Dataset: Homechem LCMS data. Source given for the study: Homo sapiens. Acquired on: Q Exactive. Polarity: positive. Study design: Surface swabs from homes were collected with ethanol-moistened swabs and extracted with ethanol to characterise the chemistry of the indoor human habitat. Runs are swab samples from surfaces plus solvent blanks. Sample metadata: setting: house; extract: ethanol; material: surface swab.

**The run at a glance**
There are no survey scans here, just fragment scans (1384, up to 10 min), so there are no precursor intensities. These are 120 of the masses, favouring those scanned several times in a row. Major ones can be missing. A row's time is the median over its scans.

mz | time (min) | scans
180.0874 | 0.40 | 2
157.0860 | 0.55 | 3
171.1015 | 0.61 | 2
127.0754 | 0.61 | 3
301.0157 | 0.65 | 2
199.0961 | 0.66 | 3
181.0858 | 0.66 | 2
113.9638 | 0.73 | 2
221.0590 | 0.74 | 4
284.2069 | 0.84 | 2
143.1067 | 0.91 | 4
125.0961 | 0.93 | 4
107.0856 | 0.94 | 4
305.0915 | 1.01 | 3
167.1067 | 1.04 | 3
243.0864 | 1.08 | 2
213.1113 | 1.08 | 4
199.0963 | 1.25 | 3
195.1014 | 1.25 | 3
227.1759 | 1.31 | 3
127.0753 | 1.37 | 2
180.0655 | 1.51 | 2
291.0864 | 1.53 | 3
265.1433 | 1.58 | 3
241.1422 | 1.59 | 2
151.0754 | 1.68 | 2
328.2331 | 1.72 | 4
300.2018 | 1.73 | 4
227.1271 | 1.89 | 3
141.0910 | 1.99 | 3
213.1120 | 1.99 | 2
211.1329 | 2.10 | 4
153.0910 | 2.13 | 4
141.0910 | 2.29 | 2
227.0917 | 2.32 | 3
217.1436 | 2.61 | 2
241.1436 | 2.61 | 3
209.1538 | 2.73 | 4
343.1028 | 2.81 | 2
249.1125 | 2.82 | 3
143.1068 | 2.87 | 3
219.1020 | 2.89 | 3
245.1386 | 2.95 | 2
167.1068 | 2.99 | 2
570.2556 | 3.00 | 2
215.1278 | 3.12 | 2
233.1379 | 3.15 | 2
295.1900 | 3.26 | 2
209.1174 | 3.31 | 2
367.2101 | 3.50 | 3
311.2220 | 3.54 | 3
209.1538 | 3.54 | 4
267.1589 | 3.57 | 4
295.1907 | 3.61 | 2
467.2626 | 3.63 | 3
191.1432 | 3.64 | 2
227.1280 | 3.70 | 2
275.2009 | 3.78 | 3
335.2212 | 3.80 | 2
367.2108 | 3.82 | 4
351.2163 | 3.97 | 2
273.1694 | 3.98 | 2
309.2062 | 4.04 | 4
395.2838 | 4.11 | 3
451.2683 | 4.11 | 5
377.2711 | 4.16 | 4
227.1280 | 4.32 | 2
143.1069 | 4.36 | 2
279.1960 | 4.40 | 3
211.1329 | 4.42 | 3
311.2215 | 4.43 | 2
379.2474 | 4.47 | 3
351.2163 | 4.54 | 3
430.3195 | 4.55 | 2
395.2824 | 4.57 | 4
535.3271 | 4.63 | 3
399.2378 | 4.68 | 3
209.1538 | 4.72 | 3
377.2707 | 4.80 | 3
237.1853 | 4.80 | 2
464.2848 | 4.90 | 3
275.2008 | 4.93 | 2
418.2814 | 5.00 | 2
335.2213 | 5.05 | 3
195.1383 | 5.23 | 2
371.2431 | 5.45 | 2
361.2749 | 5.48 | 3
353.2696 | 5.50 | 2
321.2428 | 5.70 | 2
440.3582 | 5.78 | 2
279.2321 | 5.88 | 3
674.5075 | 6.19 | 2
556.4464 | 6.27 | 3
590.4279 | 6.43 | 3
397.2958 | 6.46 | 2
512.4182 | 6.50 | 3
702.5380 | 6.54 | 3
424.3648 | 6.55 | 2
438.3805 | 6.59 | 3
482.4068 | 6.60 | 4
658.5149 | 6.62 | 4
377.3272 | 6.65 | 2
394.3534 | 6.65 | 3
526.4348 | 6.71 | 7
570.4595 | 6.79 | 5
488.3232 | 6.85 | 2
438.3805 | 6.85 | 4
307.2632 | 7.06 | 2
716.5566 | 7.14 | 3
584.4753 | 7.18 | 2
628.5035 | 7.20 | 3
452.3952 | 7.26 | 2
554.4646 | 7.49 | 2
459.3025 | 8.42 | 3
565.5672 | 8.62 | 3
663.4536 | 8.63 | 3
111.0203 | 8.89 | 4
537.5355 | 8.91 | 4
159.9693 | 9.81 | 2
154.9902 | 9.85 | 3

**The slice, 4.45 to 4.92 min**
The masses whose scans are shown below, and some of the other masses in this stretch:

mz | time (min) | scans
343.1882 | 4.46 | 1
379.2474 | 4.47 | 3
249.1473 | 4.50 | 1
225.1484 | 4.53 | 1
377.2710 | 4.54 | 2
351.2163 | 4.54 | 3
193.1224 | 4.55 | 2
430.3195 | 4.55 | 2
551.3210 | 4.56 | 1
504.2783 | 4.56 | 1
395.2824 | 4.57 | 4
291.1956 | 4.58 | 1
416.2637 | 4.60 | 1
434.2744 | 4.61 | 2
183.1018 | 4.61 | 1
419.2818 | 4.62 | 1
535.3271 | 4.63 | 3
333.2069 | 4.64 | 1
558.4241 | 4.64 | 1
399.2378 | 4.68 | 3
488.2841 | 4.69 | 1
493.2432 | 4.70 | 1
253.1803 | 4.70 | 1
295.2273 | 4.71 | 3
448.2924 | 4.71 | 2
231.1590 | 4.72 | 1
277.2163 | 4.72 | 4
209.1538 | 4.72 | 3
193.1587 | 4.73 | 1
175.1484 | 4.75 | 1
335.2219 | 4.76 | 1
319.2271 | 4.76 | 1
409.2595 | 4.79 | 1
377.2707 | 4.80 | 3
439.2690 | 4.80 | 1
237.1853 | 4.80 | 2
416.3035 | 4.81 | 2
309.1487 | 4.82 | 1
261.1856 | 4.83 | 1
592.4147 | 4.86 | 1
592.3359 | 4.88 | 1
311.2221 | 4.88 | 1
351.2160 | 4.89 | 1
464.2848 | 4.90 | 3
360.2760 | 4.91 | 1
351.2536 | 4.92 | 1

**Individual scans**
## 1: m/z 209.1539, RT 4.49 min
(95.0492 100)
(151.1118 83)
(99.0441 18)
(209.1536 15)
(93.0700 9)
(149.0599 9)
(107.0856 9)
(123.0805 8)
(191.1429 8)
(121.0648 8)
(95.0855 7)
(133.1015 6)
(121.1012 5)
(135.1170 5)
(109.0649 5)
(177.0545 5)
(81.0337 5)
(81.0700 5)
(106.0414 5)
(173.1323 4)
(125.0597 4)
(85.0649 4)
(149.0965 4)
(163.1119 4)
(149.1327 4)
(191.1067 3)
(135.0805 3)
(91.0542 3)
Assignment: The ion is C13H21O2+.
Peak formulas, by exact mass:
- 209.1536 precursor
- 191.1429 C13H19O+
- 173.1323 C13H17+
- 151.1118 C10H15O+
- 135.1170 C10H15+
- 133.1015 C10H13+
- 125.0597 C7H9O2+
- 123.0805 C8H11O+
- 121.1012 C9H13+
- 121.0648 C8H9O+
- 109.0649 C7H9O+
- 107.0856 C8H11+
- 99.0441 C5H7O2+
- 95.0855 C7H11+
- 95.0492 C6H7O+
- 93.0700 C7H9+
- 81.0700 C6H9+
- 81.0337 C5H5O+

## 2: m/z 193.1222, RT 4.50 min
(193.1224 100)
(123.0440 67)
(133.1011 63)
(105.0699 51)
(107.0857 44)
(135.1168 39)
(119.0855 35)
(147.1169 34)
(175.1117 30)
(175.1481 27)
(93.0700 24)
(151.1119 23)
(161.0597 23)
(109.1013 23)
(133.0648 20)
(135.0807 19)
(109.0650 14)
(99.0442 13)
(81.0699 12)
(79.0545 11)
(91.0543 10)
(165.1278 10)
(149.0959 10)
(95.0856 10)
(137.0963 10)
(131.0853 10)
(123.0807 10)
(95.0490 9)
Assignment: The ion is C12H17O2+.
Peak formulas, by exact mass:
- 193.1224 precursor
- 175.1117 C12H15O+
- 165.1278 C11H17O+
- 151.1119 C10H15O+
- 149.0959 C10H13O+
- 147.1169 C11H15+
- 137.0963 C9H13O+
- 135.1168 C10H15+
- 135.0807 C9H11O+
- 133.1011 C10H13+
- 133.0648 C9H9O+
- 131.0853 C10H11+
- 123.0807 C8H11O+
- 123.0440 C7H7O2+
- 119.0855 C9H11+
- 109.1013 C8H13+
- 109.0650 C7H9O+
- 107.0857 C8H11+
- 105.0699 C8H9+
- 99.0442 C5H7O2+
- 95.0856 C7H11+
- 95.0490 C6H7O+
- 93.0700 C7H9+
- 91.0543 C7H7+
- 81.0699 C6H9+
- 79.0545 C6H7+

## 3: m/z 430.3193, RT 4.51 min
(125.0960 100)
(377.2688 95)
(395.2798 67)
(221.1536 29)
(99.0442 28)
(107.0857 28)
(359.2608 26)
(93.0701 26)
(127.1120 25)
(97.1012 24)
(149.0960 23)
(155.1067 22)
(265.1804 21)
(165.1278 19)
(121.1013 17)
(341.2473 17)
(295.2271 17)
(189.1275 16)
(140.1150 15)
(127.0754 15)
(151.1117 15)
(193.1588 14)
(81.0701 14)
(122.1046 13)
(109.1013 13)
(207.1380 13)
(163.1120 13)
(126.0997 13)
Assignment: By mass alone: 165.1278 C11H17O+, 163.1120 C11H15O+, 155.1067 C9H15O2+, 151.1117 C10H15O+, 149.0960 C10H13O+, 127.1120 C8H15O+, 127.0754 C7H11O2+, 125.0960 C8H13O+, 121.1013 C9H13+, 109.1013 C8H13+, 107.0857 C8H11+, 99.0442 C5H7O2+, 97.1012 C7H13+, 93.0701 C7H9+, 81.0701 C6H9+.

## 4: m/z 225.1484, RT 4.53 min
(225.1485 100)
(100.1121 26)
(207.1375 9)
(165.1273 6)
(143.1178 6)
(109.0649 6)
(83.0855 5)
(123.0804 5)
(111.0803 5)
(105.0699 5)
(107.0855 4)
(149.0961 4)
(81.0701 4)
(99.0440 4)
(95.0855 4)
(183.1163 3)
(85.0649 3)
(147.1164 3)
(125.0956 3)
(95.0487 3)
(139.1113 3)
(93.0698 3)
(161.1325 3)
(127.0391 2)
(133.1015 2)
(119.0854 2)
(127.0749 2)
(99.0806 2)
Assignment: Ion C13H21O3+, likely [M+H]+ of C13H20O3; structure open.
Peak formulas, by exact mass:
- 225.1485 precursor
- 207.1375 C13H19O2+
- 165.1273 C11H17O+
- 161.1325 C12H17+
- 149.0961 C10H13O+
- 147.1164 C11H15+
- 139.1113 C9H15O+
- 133.1015 C10H13+
- 127.0749 C7H11O2+
- 127.0391 C6H7O3+
- 125.0956 C8H13O+
- 123.0804 C8H11O+
- 119.0854 C9H11+
- 111.0803 C7H11O+
- 109.0649 C7H9O+
- 107.0855 C8H11+
- 105.0699 C8H9+
- 99.0806 C6H11O+
- 99.0440 C5H7O2+
- 95.0855 C7H11+
- 95.0487 C6H7O+
- 93.0698 C7H9+
- 85.0649 C5H9O+
- 83.0855 C6H11+
- 81.0701 C6H9+

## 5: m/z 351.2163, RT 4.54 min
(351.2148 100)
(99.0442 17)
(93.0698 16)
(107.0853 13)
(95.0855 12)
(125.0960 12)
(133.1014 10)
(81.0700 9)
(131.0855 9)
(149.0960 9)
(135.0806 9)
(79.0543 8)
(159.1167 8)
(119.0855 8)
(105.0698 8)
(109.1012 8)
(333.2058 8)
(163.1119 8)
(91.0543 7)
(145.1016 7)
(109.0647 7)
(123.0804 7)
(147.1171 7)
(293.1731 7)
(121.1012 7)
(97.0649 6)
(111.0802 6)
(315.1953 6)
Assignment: Level 3: related to the [M+H-2H2O]+ ion of 5-hydroxyculmorin, CC1(C)C(O)CCC2(C)C3C(O)CC2(C)C(O)C31, with +C5H8O4 (+132.0423 Da). That gives C20H31O5+. The formula is firmer than the structure.
Peak formulas, by exact mass:
- 351.2148 precursor
- 333.2058 C20H29O4+
- 163.1119 C11H15O+
- 159.1167 C12H15+
- 149.0960 C10H13O+
- 147.1171 C11H15+
- 145.1016 C11H13+
- 135.0806 C9H11O+
- 133.1014 C10H13+
- 131.0855 C10H11+
- 125.0960 C8H13O+
- 123.0804 C8H11O+
- 121.1012 C9H13+
- 119.0855 C9H11+
- 111.0802 C7H11O+
- 109.1012 C8H13+
- 109.0647 C7H9O+
- 107.0853 C8H11+
- 105.0698 C8H9+
- 97.0649 C6H9O+
- 95.0855 C7H11+
- 93.0698 C7H9+
- 91.0543 C7H7+
- 81.0700 C6H9+
- 79.0543 C6H7+

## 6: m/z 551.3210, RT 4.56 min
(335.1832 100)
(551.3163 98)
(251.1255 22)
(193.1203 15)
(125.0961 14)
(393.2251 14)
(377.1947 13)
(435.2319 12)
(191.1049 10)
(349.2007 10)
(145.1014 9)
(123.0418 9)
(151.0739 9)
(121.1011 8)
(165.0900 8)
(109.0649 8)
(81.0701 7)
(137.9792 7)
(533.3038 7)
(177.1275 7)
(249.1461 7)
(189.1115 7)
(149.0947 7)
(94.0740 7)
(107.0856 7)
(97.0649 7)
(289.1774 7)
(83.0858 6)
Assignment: Best ion formula, uncertain: C28H48NaO9+.
Peak formulas, by exact mass:
- 551.3163 precursor
- 393.2251 C20H34NaO6+
- 377.1947 C19H30NaO6+
- 349.2007 C20H29O5+
- 335.1832 C17H28NaO5+
- 289.1774 C16H26NaO3+
- 251.1255 C12H20NaO4+
- 249.1461 C13H22NaO3+
- 193.1203 C10H18NaO2+
- 191.1049 C10H16NaO2+
- 189.1115 C9H17O4+
- 177.1275 C12H17O+
- 151.0739 C7H12NaO2+
- 149.0947 C8H14NaO+
- 145.1014 C11H13+
- 125.0961 C8H13O+
- 123.0418 C5H8NaO2+
- 121.1011 C9H13+
- 109.0649 C7H9O+
- 107.0856 C8H11+
- 97.0649 C6H9O+
- 83.0858 C6H11+
- 81.0701 C6H9+

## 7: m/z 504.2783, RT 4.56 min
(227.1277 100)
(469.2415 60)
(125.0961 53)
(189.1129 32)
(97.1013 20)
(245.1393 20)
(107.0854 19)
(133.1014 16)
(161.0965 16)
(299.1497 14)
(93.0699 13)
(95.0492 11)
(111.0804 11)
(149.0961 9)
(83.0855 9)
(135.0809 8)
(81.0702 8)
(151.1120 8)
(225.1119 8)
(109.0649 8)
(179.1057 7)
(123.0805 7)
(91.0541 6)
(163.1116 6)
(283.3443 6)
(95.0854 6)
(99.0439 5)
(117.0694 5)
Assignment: Losses from the precursor: H2O + NH3 to 469.2415. Tentative formulas, best first: C28H42NO5S+ 0.59; C22H43NNaO10+ 0.09. If C28H42NO5S+: peaks explained: 469.2415 C28H37O4S+, 245.1393 C12H21O5+, 227.1277 C12H19O4+, 225.1119 C12H17O4+, 189.1129 C9H17O4+, 163.1116 C11H15O+, 161.0965 C11H13O+, 151.1120 C10H15O+, 149.0961 C10H13O+, 135.0809 C9H11O+, 133.1014 C10H13+, 125.0961 C8H13O+, 123.0805 C8H11O+, 117.0694 C9H9+, 111.0804 C7H11O+, 109.0649 C7H9O+, 107.0854 C8H11+, 99.0439 C5H7O2+, 97.1013 C7H13+, 95.0854 C7H11+, 95.0492 C6H7O+, 93.0699 C7H9+, 91.0541 C7H7+, 83.0855 C6H11+, 81.0702 C6H9+.

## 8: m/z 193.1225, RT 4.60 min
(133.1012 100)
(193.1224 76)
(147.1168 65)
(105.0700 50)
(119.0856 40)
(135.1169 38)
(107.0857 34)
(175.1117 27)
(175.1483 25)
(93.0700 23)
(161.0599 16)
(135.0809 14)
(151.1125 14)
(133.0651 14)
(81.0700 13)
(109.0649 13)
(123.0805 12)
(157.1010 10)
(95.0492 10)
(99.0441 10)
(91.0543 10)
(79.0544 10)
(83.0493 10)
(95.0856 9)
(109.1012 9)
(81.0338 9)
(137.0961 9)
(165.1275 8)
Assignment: The ion is C12H17O2+.
Peak formulas, by exact mass:
- 193.1224 precursor
- 175.1117 C12H15O+
- 165.1275 C11H17O+
- 157.1010 C12H13+
- 151.1125 C10H15O+
- 147.1168 C11H15+
- 137.0961 C9H13O+
- 135.1169 C10H15+
- 135.0809 C9H11O+
- 133.1012 C10H13+
- 133.0651 C9H9O+
- 123.0805 C8H11O+
- 119.0856 C9H11+
- 109.1012 C8H13+
- 109.0649 C7H9O+
- 107.0857 C8H11+
- 105.0700 C8H9+
- 99.0441 C5H7O2+
- 95.0856 C7H11+
- 95.0492 C6H7O+
- 93.0700 C7H9+
- 91.0543 C7H7+
- 83.0493 C5H7O+
- 81.0700 C6H9+
- 81.0338 C5H5O+
- 79.0544 C6H7+

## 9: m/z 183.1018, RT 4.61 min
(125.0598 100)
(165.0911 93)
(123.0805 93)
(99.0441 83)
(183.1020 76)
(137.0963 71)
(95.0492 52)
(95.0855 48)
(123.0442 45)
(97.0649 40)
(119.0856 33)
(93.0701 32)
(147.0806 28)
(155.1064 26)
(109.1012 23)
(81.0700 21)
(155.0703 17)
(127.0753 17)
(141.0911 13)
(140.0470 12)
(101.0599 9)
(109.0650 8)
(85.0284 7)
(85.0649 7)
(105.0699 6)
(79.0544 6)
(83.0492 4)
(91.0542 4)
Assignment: The ion is C10H15O3+.
Peak formulas, by exact mass:
- 183.1020 precursor
- 165.0911 C10H13O2+
- 155.1064 C9H15O2+
- 155.0703 C8H11O3+
- 147.0806 C10H11O+
- 141.0911 C8H13O2+
- 140.0470 C7H8O3+•
- 137.0963 C9H13O+
- 127.0753 C7H11O2+
- 125.0598 C7H9O2+
- 123.0805 C8H11O+
- 123.0442 C7H7O2+
- 119.0856 C9H11+
- 109.1012 C8H13+
- 109.0650 C7H9O+
- 105.0699 C8H9+
- 101.0599 C5H9O2+
- 99.0441 C5H7O2+
- 97.0649 C6H9O+
- 95.0855 C7H11+
- 95.0492 C6H7O+
- 93.0701 C7H9+
- 91.0542 C7H7+
- 85.0649 C5H9O+
- 85.0284 C4H5O2+
- 83.0492 C5H7O+
- 81.0700 C6H9+
- 79.0544 C6H7+

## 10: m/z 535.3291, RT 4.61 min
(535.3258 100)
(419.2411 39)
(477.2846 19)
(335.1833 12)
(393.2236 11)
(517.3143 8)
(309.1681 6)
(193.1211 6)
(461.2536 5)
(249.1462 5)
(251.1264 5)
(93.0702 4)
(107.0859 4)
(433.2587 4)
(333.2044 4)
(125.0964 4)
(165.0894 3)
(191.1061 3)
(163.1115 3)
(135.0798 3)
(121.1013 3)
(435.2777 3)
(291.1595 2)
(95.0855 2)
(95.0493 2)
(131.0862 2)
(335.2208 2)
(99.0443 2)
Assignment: By mass alone: 163.1115 C11H15O+, 131.0862 C10H11+, 125.0964 C8H13O+, 121.1013 C9H13+, 107.0859 C8H11+, 99.0443 C5H7O2+, 95.0855 C7H11+, 95.0493 C6H7O+, 93.0702 C7H9+.

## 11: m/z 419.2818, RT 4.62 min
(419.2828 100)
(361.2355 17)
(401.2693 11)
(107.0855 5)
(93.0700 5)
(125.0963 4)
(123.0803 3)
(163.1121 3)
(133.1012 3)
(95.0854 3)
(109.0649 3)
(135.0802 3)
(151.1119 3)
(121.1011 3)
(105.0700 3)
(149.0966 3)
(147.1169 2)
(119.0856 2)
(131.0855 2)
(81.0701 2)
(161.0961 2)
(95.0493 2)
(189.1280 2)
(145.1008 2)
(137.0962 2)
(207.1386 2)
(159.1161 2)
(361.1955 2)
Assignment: By mass alone: 163.1121 C11H15O+, 151.1119 C10H15O+, 149.0966 C10H13O+, 147.1169 C11H15+, 145.1008 C11H13+, 137.0962 C9H13O+, 135.0802 C9H11O+, 133.1012 C10H13+, 131.0855 C10H11+, 125.0963 C8H13O+, 123.0803 C8H11O+, 121.1011 C9H13+, 119.0856 C9H11+, 109.0649 C7H9O+, 107.0855 C8H11+, 105.0700 C8H9+, 95.0854 C7H11+, 95.0493 C6H7O+, 93.0700 C7H9+, 81.0701 C6H9+.

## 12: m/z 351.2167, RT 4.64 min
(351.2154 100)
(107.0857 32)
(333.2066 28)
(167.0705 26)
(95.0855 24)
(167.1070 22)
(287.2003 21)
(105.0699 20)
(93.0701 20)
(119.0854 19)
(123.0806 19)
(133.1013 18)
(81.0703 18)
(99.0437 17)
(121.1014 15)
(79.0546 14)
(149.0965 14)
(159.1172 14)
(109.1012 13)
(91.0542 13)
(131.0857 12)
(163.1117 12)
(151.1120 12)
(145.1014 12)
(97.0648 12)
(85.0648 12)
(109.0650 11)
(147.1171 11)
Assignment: The ion is C20H31O5+.
Peak formulas, by exact mass:
- 351.2154 precursor
- 333.2066 C20H29O4+
- 287.2003 C19H27O2+
- 167.1070 C10H15O2+
- 167.0705 C9H11O3+
- 163.1117 C11H15O+
- 159.1172 C12H15+
- 151.1120 C10H15O+
- 149.0965 C10H13O+
- 147.1171 C11H15+
- 145.1014 C11H13+
- 133.1013 C10H13+
- 131.0857 C10H11+
- 123.0806 C8H11O+
- 121.1014 C9H13+
- 119.0854 C9H11+
- 109.1012 C8H13+
- 109.0650 C7H9O+
- 107.0857 C8H11+
- 105.0699 C8H9+
- 99.0437 C5H7O2+
- 97.0648 C6H9O+
- 95.0855 C7H11+
- 93.0701 C7H9+
- 91.0542 C7H7+
- 85.0648 C5H9O+
- 81.0703 C6H9+
- 79.0546 C6H7+

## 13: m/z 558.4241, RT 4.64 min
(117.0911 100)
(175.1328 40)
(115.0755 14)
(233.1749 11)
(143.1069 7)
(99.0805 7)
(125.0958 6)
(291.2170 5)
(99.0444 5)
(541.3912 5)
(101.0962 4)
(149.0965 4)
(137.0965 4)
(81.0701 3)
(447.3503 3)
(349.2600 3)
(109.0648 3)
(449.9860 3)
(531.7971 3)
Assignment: Tentatively PPG (9), CC(O)COC(C)COC(C)COC(C)COC(C)COC(C)COC(C)COC(C)COC(C)CO (C27H56O10, [M+NH4]+). Likely class: Organooxygen compounds.
Candidates for C27H56O10 [M+NH4]+, with the chance of each:
- 65% PPG (9), CC(O)COC(C)COC(C)COC(C)COC(C)COC(C)COC(C)COC(C)COC(C)CO
- 35% something else
Peak formulas, by exact mass:
- 291.2170 C15H31O5+
- 233.1749 C12H25O4+
- 175.1328 C9H19O3+
- 143.1069 C8H15O2+
- 125.0958 C8H13O+
- 117.0911 C6H13O2+
- 115.0755 C6H11O2+
- 101.0962 C6H13O+
- 99.0805 C6H11O+
- 99.0444 C5H7O2+

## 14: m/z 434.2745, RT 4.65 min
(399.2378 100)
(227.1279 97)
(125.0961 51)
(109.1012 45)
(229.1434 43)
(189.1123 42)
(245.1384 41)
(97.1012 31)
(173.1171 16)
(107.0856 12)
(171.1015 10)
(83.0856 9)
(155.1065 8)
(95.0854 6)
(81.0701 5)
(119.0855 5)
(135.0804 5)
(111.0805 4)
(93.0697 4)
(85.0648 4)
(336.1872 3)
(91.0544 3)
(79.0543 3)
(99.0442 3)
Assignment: Ion C21H40NO8+, likely [M+NH4]+ of C21H36O8; structure open.
Peak formulas, by exact mass:
- 399.2378 C21H35O7+
- 245.1384 C12H21O5+
- 229.1434 C12H21O4+
- 227.1279 C12H19O4+
- 189.1123 C9H17O4+
- 173.1171 C9H17O3+
- 171.1015 C9H15O3+
- 155.1065 C9H15O2+
- 135.0804 C9H11O+
- 125.0961 C8H13O+
- 119.0855 C9H11+
- 109.1012 C8H13+
- 107.0856 C8H11+
- 97.1012 C7H13+
- 95.0854 C7H11+
- 83.0856 C6H11+
- 81.0701 C6H9+

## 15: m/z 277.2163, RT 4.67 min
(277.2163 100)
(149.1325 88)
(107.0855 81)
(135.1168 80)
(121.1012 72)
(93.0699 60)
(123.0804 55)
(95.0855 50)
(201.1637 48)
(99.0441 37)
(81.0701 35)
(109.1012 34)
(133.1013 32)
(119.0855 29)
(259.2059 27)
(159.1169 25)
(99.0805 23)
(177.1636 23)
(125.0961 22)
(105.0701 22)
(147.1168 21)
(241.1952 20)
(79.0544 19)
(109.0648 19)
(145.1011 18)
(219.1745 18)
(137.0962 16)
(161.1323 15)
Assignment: The ion is C18H29O2+. Likely class: Prenol lipids.
Peak formulas, by exact mass:
- 277.2163 precursor
- 259.2059 C18H27O+
- 241.1952 C18H25+
- 219.1745 C15H23O+
- 201.1637 C15H21+
- 177.1636 C13H21+
- 161.1323 C12H17+
- 159.1169 C12H15+
- 149.1325 C11H17+
- 147.1168 C11H15+
- 145.1011 C11H13+
- 137.0962 C9H13O+
- 135.1168 C10H15+
- 133.1013 C10H13+
- 125.0961 C8H13O+
- 123.0804 C8H11O+
- 121.1012 C9H13+
- 119.0855 C9H11+
- 109.1012 C8H13+
- 109.0648 C7H9O+
- 107.0855 C8H11+
- 105.0701 C8H9+
- 99.0805 C6H11O+
- 99.0441 C5H7O2+
- 95.0855 C7H11+
- 93.0699 C7H9+
- 81.0701 C6H9+
- 79.0544 C6H7+

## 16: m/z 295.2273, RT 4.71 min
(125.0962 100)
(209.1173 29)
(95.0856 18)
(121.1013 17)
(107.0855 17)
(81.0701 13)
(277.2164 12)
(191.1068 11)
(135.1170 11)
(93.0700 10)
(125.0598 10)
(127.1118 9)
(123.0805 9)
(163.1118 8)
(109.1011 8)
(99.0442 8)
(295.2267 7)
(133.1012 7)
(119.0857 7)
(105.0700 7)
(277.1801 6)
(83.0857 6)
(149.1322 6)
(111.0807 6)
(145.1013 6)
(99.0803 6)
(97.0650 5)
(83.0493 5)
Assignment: The ion is C18H31O3+.
Peak formulas, by exact mass:
- 295.2267 precursor
- 277.2164 C18H29O2+
- 209.1173 C12H17O3+
- 163.1118 C11H15O+
- 149.1322 C11H17+
- 145.1013 C11H13+
- 135.1170 C10H15+
- 133.1012 C10H13+
- 127.1118 C8H15O+
- 125.0962 C8H13O+
- 125.0598 C7H9O2+
- 123.0805 C8H11O+
- 121.1013 C9H13+
- 119.0857 C9H11+
- 111.0807 C7H11O+
- 109.1011 C8H13+
- 107.0855 C8H11+
- 105.0700 C8H9+
- 99.0803 C6H11O+
- 99.0442 C5H7O2+
- 97.0650 C6H9O+
- 95.0856 C7H11+
- 93.0700 C7H9+
- 83.0857 C6H11+
- 83.0493 C5H7O+
- 81.0701 C6H9+

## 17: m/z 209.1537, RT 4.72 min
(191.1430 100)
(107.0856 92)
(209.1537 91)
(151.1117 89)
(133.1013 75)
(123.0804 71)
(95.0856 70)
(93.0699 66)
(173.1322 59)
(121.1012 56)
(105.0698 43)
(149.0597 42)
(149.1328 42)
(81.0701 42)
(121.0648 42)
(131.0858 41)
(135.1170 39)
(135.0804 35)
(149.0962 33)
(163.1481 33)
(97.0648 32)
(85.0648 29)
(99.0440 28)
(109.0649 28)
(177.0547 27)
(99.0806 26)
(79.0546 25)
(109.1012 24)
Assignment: The ion is C13H21O2+.
Peak formulas, by exact mass:
- 209.1537 precursor
- 191.1430 C13H19O+
- 173.1322 C13H17+
- 163.1481 C12H19+
- 151.1117 C10H15O+
- 149.1328 C11H17+
- 149.0962 C10H13O+
- 135.1170 C10H15+
- 135.0804 C9H11O+
- 133.1013 C10H13+
- 131.0858 C10H11+
- 123.0804 C8H11O+
- 121.1012 C9H13+
- 121.0648 C8H9O+
- 109.1012 C8H13+
- 109.0649 C7H9O+
- 107.0856 C8H11+
- 105.0698 C8H9+
- 99.0806 C6H11O+
- 99.0440 C5H7O2+
- 97.0648 C6H9O+
- 95.0856 C7H11+
- 93.0699 C7H9+
- 85.0648 C5H9O+
- 81.0701 C6H9+
- 79.0546 C6H7+

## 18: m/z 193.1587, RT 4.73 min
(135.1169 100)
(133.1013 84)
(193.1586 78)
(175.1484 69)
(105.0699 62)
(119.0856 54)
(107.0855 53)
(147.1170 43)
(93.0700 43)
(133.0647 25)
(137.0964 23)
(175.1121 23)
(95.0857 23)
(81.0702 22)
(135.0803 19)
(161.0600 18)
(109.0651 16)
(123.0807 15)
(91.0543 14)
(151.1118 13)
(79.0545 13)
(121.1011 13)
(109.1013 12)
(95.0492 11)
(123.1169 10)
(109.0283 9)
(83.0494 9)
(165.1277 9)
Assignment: The ion is C13H21O+.
Peak formulas, by exact mass:
- 193.1586 precursor
- 175.1484 C13H19+
- 165.1277 C11H17O+
- 151.1118 C10H15O+
- 147.1170 C11H15+
- 137.0964 C9H13O+
- 135.1169 C10H15+
- 135.0803 C9H11O+
- 133.1013 C10H13+
- 123.1169 C9H15+
- 123.0807 C8H11O+
- 121.1011 C9H13+
- 119.0856 C9H11+
- 109.1013 C8H13+
- 109.0651 C7H9O+
- 107.0855 C8H11+
- 105.0699 C8H9+
- 95.0857 C7H11+
- 95.0492 C6H7O+
- 93.0700 C7H9+
- 91.0543 C7H7+
- 83.0494 C5H7O+
- 81.0702 C6H9+
- 79.0545 C6H7+

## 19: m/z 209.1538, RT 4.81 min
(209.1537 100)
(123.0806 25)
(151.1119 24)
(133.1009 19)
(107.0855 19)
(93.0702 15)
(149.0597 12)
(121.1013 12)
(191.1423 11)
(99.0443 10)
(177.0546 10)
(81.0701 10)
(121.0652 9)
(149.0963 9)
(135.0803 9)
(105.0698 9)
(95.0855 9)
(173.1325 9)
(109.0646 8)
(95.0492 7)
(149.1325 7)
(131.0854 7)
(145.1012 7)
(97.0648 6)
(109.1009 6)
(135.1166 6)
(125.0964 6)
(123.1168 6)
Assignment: The ion is C13H21O2+.
Peak formulas, by exact mass:
- 209.1537 precursor
- 191.1423 C13H19O+
- 173.1325 C13H17+
- 151.1119 C10H15O+
- 149.1325 C11H17+
- 149.0963 C10H13O+
- 145.1012 C11H13+
- 135.1166 C10H15+
- 135.0803 C9H11O+
- 133.1009 C10H13+
- 131.0854 C10H11+
- 125.0964 C8H13O+
- 123.1168 C9H15+
- 123.0806 C8H11O+
- 121.1013 C9H13+
- 121.0652 C8H9O+
- 109.1009 C8H13+
- 109.0646 C7H9O+
- 107.0855 C8H11+
- 105.0698 C8H9+
- 99.0443 C5H7O2+
- 97.0648 C6H9O+
- 95.0855 C7H11+
- 95.0492 C6H7O+
- 93.0702 C7H9+
- 81.0701 C6H9+

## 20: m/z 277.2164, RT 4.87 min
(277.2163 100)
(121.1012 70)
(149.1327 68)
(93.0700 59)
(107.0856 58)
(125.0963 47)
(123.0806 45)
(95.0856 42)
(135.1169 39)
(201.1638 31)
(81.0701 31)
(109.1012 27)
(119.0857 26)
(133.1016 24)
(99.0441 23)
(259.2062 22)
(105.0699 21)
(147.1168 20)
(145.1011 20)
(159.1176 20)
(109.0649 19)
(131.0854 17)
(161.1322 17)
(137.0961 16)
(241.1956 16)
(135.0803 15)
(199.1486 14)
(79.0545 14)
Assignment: The ion is C18H29O2+. Likely class: Prenol lipids.
Peak formulas, by exact mass:
- 277.2163 precursor
- 259.2062 C18H27O+
- 241.1956 C18H25+
- 201.1638 C15H21+
- 199.1486 C15H19+
- 161.1322 C12H17+
- 159.1176 C12H15+
- 149.1327 C11H17+
- 147.1168 C11H15+
- 145.1011 C11H13+
- 137.0961 C9H13O+
- 135.1169 C10H15+
- 135.0803 C9H11O+
- 133.1016 C10H13+
- 131.0854 C10H11+
- 125.0963 C8H13O+
- 123.0806 C8H11O+
- 121.1012 C9H13+
- 119.0857 C9H11+
- 109.1012 C8H13+
- 109.0649 C7H9O+
- 107.0856 C8H11+
- 105.0699 C8H9+
- 99.0441 C5H7O2+
- 95.0856 C7H11+
- 93.0700 C7H9+
- 81.0701 C6H9+
- 79.0545 C6H7+

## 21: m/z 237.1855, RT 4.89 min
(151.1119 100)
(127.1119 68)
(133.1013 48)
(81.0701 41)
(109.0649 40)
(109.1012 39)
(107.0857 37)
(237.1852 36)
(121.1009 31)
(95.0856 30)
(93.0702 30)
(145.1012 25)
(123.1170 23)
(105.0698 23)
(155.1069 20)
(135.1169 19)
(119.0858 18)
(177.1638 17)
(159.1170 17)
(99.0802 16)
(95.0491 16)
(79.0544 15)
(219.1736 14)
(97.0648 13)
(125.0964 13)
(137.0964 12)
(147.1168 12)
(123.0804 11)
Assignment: The ion is C15H25O2+.
Peak formulas, by exact mass:
- 237.1852 precursor
- 219.1736 C15H23O+
- 177.1638 C13H21+
- 159.1170 C12H15+
- 155.1069 C9H15O2+
- 151.1119 C10H15O+
- 147.1168 C11H15+
- 137.0964 C9H13O+
- 135.1169 C10H15+
- 133.1013 C10H13+
- 127.1119 C8H15O+
- 125.0964 C8H13O+
- 123.1170 C9H15+
- 123.0804 C8H11O+
- 121.1009 C9H13+
- 119.0858 C9H11+
- 109.1012 C8H13+
- 109.0649 C7H9O+
- 107.0857 C8H11+
- 105.0698 C8H9+
- 99.0802 C6H11O+
- 97.0648 C6H9O+
- 95.0856 C7H11+
- 95.0491 C6H7O+
- 93.0702 C7H9+
- 81.0701 C6H9+
- 79.0544 C6H7+

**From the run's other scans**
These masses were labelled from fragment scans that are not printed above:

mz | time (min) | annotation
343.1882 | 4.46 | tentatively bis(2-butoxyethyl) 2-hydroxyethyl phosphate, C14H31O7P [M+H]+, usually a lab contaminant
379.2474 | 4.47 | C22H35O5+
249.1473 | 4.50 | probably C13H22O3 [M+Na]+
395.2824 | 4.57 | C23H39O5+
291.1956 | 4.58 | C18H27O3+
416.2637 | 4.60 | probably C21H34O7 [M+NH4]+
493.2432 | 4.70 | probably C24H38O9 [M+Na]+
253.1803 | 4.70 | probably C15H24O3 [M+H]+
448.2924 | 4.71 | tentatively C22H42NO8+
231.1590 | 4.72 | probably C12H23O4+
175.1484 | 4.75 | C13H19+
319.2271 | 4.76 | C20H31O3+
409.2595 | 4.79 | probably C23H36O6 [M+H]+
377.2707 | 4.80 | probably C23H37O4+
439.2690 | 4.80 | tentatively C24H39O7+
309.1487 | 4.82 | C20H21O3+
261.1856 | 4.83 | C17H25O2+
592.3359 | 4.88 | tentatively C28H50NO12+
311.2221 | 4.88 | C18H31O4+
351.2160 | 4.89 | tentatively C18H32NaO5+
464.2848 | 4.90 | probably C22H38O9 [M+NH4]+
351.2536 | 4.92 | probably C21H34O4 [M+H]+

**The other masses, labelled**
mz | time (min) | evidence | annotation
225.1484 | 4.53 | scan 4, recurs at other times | probably C13H20O3 [M+H]+ (perhaps background, or a peak's tail)
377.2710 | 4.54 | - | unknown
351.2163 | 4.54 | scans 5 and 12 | C20H31O5+
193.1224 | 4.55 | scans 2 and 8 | C12H17O2+
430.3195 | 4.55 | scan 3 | unknown
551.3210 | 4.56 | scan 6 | tentatively C28H48NaO9+
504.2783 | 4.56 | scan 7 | unknown
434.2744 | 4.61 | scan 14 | probably C21H36O8 [M+NH4]+
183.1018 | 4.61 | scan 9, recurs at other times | C10H15O3+ (perhaps background, or a peak's tail)
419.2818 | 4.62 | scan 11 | unknown
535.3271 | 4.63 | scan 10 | unknown
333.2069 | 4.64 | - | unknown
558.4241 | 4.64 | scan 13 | tentatively PPG (9), C27H56O10 [M+NH4]+, usually a lab contaminant
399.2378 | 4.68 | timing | probably [M+H-H2O]+ of the molecule that gives 434.2744 (C21H36O8)
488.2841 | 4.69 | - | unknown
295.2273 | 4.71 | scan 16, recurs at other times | C18H31O3+ (perhaps background, or a peak's tail)
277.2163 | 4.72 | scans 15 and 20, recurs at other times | C18H29O2+ (perhaps background, or a peak's tail)
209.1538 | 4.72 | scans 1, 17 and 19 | C13H21O2+
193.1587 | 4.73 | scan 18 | C13H21O+
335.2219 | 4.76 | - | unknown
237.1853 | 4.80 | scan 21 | C15H25O2+
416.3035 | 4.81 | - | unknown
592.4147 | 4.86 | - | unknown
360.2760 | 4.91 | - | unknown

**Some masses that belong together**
- At 4.61 min, 2 masses probably come from one molecule, C21H36O8: 434.2744 [M+NH4]+ and 399.2378 [M+H-H2O]+.